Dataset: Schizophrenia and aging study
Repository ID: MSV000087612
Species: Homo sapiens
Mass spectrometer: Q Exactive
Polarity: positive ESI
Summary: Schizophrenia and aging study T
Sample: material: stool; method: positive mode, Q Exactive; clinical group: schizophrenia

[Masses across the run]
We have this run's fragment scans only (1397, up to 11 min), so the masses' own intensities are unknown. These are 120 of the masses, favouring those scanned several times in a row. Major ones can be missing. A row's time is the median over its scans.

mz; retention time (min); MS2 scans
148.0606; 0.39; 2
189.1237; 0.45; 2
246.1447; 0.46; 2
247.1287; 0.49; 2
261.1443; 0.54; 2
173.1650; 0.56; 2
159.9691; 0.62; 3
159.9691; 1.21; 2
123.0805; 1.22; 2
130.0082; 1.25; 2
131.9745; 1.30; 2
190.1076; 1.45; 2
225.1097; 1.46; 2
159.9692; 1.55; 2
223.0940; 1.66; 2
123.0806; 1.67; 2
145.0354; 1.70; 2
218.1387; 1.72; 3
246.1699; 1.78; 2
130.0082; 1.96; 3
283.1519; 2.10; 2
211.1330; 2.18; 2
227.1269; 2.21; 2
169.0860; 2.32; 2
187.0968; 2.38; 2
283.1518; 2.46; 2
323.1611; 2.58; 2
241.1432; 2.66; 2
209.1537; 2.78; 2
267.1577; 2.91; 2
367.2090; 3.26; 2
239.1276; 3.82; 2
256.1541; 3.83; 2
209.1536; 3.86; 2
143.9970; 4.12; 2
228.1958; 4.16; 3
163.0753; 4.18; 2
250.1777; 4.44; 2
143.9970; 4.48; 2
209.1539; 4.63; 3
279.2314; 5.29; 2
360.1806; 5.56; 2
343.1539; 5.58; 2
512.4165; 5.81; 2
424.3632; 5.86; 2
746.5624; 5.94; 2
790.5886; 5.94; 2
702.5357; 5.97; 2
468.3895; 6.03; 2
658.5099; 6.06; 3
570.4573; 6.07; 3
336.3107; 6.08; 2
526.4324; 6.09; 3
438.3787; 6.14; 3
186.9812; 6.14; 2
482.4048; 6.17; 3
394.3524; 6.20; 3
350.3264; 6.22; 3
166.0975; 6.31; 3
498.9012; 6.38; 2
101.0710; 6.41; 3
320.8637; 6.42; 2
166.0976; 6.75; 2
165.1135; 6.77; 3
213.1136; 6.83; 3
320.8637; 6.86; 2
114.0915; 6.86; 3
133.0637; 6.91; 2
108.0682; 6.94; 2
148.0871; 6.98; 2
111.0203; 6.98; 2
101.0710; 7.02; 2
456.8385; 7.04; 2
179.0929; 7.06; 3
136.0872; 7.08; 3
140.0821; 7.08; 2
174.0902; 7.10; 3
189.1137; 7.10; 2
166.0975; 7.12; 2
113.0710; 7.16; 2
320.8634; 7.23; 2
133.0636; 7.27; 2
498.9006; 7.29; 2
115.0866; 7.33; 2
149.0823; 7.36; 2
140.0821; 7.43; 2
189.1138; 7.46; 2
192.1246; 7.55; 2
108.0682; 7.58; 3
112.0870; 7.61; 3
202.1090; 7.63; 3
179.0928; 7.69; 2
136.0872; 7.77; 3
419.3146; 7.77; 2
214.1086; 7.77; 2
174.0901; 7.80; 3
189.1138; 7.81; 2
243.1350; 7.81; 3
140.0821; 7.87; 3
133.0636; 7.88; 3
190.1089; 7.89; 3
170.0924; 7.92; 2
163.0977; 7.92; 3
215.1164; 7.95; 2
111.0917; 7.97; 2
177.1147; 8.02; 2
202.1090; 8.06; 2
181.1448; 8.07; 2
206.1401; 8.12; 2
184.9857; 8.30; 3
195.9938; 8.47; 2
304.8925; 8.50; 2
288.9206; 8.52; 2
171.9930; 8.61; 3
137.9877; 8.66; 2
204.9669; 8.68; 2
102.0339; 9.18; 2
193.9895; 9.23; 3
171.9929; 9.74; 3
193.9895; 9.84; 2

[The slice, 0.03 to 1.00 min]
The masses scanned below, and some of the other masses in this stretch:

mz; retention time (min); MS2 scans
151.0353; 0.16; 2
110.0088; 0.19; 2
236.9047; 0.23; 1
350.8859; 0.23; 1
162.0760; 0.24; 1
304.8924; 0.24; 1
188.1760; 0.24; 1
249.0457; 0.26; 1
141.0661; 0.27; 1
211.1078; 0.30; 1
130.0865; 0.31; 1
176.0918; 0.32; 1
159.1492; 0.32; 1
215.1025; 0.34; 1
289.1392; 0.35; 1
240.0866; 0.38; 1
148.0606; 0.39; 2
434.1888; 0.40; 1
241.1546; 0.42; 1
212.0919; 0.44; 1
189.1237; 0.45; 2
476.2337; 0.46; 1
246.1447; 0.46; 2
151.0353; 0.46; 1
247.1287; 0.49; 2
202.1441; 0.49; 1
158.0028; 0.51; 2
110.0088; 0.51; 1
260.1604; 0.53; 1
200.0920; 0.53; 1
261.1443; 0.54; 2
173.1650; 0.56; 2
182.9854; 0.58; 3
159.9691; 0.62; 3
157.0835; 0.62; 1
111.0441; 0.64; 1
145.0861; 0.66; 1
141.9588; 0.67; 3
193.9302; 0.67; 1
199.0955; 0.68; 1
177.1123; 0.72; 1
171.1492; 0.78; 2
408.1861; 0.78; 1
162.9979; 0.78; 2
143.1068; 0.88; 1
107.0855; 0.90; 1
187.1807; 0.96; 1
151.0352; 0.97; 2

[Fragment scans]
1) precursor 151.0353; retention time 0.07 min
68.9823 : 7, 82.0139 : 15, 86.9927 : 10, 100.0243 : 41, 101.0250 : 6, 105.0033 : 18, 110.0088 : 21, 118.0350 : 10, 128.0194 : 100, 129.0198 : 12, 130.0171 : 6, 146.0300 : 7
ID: Probably not a sample metabolite as such: magnesium adduct ion, MgC5H7N2O2+. Estimated probability 0.79.

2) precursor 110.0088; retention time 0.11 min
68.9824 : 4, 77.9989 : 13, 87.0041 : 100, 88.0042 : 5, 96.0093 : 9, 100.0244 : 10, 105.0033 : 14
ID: Probably not a sample metabolite as such: magnesium adduct ion, MgC3H4NO2+. Estimated probability 0.94.

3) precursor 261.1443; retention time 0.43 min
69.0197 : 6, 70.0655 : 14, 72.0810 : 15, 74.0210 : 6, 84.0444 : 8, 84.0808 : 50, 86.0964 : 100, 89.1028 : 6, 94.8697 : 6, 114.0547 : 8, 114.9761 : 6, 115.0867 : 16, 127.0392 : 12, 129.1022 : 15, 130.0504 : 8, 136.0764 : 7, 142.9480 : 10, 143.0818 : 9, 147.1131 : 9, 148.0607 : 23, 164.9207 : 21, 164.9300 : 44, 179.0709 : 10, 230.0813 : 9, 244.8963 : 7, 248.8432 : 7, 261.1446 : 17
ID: Tentatively Leu-Glu, CC(C)CC(N)C(=O)NC(CCC(=O)O)C(=O)O or a related isomer (C11H20N2O5, [M+H]+). Estimated probability 0.56.
Candidates for C11H20N2O5 [M+H]+, with the chance of each:
  0.18 Leu-Glu, CC(C)CC(N)C(=O)NC(CCC(=O)O)C(=O)O
  0.82 other
Peaks:
  70.0655 C4H8N+ (loss of C7H13NO5)
  72.0810 C4H10N+ (loss of C7H11NO5)
  84.0444 C4H6NO+ (loss of C7H15NO4)
  84.0808 C5H10N+ (loss of C6H11NO5)
  86.0964 C5H12N+ (loss of C6H9NO5)
  114.0547 C5H8NO2+ (loss of C6H13NO3)
  115.0867 C5H11N2O+ (loss of C6H10O4)
  127.0392 C6H7O3+ (loss of C5H14N2O2)
  129.1022 C6H13N2O+ (loss of C5H8O4)
  130.0504 C5H8NO3+ (loss of C6H13NO2)
  136.0764 C8H10NO+
  143.0818 C6H11N2O2+ (loss of C5H10O3)
  147.1131 C6H15N2O2+ (loss of C5H6O3)
  148.0607 C5H10NO4+ (loss of C6H11NO)
  179.0709 C10H11O3+
  261.1446 C11H21N2O5+ (precursor)

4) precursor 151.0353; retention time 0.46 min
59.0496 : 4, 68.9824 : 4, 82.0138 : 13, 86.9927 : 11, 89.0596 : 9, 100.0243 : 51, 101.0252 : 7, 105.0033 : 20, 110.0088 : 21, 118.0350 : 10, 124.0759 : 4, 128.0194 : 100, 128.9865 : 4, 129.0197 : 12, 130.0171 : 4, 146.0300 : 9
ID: Probably not a sample metabolite as such: magnesium adduct ion, MgC5H7N2O2+. Estimated probability 0.79.

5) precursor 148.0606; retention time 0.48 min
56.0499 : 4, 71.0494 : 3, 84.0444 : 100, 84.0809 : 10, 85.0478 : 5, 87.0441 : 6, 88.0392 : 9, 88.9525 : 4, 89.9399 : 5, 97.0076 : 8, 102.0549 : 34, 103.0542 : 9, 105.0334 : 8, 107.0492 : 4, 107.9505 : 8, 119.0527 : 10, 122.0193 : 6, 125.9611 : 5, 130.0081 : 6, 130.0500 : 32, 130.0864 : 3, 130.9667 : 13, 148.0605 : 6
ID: Likely glutamic acid, NC(CCC(=O)O)C(=O)O (C5H9NO4, [M+H]+). Estimated probability 0.89. Class: Carboxylic acids and derivatives.
Candidates for C5H9NO4 [M+H]+, with the chance of each:
  0.89 glutamic acid, NC(CCC(=O)O)C(=O)O
  0.11 other
Peaks:
  56.0499 C3H6N+ (loss of C2H4O4)
  84.0444 C4H6NO+ (loss of CH2O2 + H2O)
  87.0441 C4H7O2+ (loss of CH3NO2)
  88.0392 C3H6NO2+ (loss of C2H4O2)
  102.0549 C4H8NO2+ (loss of CH2O2)
  130.0500 C5H8NO3+ (loss of H2O)
  148.0605 C5H10NO4+ (precursor)

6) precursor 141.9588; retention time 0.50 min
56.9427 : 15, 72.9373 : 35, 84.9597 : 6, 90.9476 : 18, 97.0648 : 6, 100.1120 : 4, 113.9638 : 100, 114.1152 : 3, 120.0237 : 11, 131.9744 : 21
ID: Likely inorganic or metal-containing ion. Estimated probability 0.80.

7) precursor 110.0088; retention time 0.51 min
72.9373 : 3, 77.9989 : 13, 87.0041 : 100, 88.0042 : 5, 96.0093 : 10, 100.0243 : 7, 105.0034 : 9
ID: Probably not a sample metabolite as such: magnesium adduct ion, MgC3H4NO2+. Estimated probability 0.94.

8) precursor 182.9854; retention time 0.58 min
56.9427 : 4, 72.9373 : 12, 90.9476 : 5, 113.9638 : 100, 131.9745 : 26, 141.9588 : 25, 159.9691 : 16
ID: Likely inorganic or metal-containing ion. Estimated probability 0.80.

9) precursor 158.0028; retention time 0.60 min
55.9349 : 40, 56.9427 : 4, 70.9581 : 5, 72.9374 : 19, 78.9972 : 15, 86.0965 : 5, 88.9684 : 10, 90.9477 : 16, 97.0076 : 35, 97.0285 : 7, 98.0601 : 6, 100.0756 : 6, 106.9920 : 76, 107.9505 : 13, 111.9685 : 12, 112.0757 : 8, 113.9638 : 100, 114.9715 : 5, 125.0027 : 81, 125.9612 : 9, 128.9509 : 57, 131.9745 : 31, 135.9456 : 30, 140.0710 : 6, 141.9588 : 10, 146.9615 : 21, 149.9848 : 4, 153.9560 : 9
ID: Likely inorganic or metal-containing ion. Estimated probability 0.80.

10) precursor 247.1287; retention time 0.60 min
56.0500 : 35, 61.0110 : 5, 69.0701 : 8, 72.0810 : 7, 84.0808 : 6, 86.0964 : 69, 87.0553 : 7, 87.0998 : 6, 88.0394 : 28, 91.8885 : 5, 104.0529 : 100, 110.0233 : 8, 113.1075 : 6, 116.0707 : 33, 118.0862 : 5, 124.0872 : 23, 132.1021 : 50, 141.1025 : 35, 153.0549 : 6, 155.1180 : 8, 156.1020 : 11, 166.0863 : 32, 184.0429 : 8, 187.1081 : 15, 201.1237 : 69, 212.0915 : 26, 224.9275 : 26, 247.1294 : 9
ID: Ion formula C10H19N2O5+; adduct and structure open. Estimated probability 1.00.
Peaks:
  56.0500 C3H6N+ (loss of C7H13NO5)
  69.0701 C5H9+ (loss of C5H10N2O5)
  72.0810 C4H10N+ (loss of C6H9NO5)
  84.0808 C5H10N+ (loss of C5H9NO5)
  86.0964 C5H12N+ (loss of C5H7NO5)
  87.0553 C3H7N2O+ (loss of C7H12O4)
  88.0394 C3H6NO2+ (loss of C7H13NO3)
  110.0233 C5H4NO2+
  113.1075 C6H13N2+ (loss of C4H6O5)
  116.0707 C5H10NO2+ (loss of C5H9NO3)
  118.0862 C5H12NO2+ (loss of C5H7NO3)
  132.1021 C6H14NO2+ (loss of C4H5NO3)
  141.1025 C7H13N2O+ (loss of C3H6O4)
  153.0549 C8H9O3+
  155.1180 C8H15N2O+ (loss of C2H4O4)
  156.1020 C8H14NO2+ (loss of C2H5NO3)
  166.0863 C9H12NO2+
  187.1081 C8H15N2O3+ (loss of C2H4O2)
  201.1237 C9H17N2O3+ (loss of CH2O2)
  212.0915 C10H14NO4+ (loss of H2O + NH3)
  247.1294 C10H19N2O5+ (precursor)

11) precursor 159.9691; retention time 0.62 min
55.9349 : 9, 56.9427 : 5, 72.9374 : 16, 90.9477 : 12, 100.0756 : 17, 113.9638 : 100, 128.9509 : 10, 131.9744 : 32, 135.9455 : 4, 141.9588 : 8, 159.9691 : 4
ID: Likely inorganic or metal-containing ion. Estimated probability 0.80.

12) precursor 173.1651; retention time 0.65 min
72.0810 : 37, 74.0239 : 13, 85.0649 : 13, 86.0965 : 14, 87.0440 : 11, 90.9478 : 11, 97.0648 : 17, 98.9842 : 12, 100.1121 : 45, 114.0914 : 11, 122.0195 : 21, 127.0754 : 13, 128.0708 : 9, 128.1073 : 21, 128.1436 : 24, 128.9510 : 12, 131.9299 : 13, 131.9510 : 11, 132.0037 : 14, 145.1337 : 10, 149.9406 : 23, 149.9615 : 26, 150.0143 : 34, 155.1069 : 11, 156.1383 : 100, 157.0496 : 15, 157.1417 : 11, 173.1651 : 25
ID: Ion C9H21N2O+, likely [M+H]+ of C9H20N2O; structure open.

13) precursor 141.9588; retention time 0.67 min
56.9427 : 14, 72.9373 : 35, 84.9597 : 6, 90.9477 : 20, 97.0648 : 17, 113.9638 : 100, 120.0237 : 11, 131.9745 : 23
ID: Likely inorganic or metal-containing ion. Estimated probability 0.80.

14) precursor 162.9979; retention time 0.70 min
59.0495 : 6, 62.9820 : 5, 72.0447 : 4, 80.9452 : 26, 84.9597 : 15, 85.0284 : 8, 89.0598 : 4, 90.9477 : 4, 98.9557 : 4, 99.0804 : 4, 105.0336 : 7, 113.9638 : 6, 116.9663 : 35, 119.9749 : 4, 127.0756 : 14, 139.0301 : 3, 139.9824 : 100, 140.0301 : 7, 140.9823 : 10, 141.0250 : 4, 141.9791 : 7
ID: Likely inorganic or metal-containing ion. Estimated probability 0.80.

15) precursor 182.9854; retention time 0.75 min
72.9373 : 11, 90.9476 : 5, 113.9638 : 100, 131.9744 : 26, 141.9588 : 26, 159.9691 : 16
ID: Likely inorganic or metal-containing ion. Estimated probability 0.80.

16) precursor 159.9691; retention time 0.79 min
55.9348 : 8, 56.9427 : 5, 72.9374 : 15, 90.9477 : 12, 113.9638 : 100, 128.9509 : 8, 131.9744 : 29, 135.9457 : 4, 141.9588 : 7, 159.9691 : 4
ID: Likely inorganic or metal-containing ion. Estimated probability 0.80.

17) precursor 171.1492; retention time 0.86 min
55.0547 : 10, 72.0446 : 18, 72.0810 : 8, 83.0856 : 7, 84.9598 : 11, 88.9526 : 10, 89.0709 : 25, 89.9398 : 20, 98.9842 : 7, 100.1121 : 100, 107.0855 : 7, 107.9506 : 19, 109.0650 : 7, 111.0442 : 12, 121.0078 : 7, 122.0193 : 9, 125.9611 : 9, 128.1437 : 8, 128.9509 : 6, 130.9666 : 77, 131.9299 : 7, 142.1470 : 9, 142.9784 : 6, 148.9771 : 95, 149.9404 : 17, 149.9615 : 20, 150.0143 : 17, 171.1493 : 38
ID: Tentative composition C9H19N2O+. Much of the strong signal is not assigned to this ion.

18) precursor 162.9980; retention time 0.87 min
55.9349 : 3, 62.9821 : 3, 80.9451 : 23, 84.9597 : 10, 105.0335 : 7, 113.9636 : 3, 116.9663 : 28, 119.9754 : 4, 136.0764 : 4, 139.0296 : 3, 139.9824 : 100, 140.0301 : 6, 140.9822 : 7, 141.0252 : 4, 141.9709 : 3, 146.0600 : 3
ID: Likely inorganic or metal-containing ion. Estimated probability 0.80.

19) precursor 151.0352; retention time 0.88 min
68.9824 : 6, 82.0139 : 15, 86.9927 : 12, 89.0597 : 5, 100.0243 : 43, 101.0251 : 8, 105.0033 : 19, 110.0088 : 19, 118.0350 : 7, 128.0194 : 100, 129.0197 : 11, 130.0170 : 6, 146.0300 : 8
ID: Probably not a sample metabolite as such: magnesium adduct ion, MgC5H7N2O2+. Estimated probability 0.79.

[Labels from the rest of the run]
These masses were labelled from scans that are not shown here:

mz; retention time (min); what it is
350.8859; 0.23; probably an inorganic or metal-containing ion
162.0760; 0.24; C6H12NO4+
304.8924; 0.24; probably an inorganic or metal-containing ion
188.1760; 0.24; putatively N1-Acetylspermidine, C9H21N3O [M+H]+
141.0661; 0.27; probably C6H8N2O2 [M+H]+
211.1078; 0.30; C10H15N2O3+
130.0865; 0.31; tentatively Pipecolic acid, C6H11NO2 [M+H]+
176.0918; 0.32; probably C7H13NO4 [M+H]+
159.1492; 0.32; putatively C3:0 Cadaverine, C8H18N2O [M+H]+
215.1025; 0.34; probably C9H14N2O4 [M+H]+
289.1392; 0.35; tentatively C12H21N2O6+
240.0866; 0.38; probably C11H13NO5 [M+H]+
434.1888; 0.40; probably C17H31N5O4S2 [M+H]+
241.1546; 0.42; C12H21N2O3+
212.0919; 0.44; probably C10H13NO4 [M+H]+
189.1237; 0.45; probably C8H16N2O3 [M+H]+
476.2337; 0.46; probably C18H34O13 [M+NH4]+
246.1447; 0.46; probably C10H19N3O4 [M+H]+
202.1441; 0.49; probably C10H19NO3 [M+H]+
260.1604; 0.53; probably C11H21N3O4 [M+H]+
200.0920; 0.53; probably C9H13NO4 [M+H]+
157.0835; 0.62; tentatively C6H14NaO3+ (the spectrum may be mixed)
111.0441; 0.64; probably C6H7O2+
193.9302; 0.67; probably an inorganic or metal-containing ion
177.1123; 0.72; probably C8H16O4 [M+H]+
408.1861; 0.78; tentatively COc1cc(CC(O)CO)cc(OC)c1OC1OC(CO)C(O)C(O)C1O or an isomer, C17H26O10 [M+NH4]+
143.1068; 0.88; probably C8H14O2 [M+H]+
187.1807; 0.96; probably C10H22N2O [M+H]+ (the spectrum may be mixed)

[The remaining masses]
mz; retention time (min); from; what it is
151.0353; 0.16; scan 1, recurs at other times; probably a magnesium adduct ion (perhaps background, or a peak's tail)
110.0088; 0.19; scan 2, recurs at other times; probably a magnesium adduct ion (perhaps background, or a peak's tail)
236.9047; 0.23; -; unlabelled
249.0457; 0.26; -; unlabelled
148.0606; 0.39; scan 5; likely glutamic acid, C5H9NO4 [M+H]+
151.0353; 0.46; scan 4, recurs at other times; probably a magnesium adduct ion (perhaps background, or a peak's tail)
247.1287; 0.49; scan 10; C10H19N2O5+
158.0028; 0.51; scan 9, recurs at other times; probably an inorganic or metal-containing ion (perhaps background, or a peak's tail)
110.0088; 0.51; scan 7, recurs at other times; probably a magnesium adduct ion (perhaps background, or a peak's tail)
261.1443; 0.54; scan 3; tentatively Leu-Glu or an isomer, C11H20N2O5 [M+H]+
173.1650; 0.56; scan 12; probably C9H20N2O [M+H]+
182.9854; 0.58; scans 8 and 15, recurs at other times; probably an inorganic or metal-containing ion (perhaps background, or a peak's tail)
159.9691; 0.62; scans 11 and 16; probably an inorganic or metal-containing ion
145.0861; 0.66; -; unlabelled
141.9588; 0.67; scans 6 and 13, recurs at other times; probably an inorganic or metal-containing ion (perhaps background, or a peak's tail)
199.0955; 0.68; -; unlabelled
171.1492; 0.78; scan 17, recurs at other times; tentatively C9H19N2O+ (the spectrum may be mixed) (perhaps background, or a peak's tail)
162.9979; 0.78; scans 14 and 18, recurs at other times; probably an inorganic or metal-containing ion (perhaps background, or a peak's tail)
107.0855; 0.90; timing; probably [M+H-2H2O]+ of the molecule that gives 143.1068 (C8H14O2)
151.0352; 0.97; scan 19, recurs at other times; probably a magnesium adduct ion (perhaps background, or a peak's tail)

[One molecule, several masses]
- At 0.88 min, 2 masses probably come from one molecule, C8H14O2: 143.1068 [M+H]+ and 107.0855 [M+H-2H2O]+.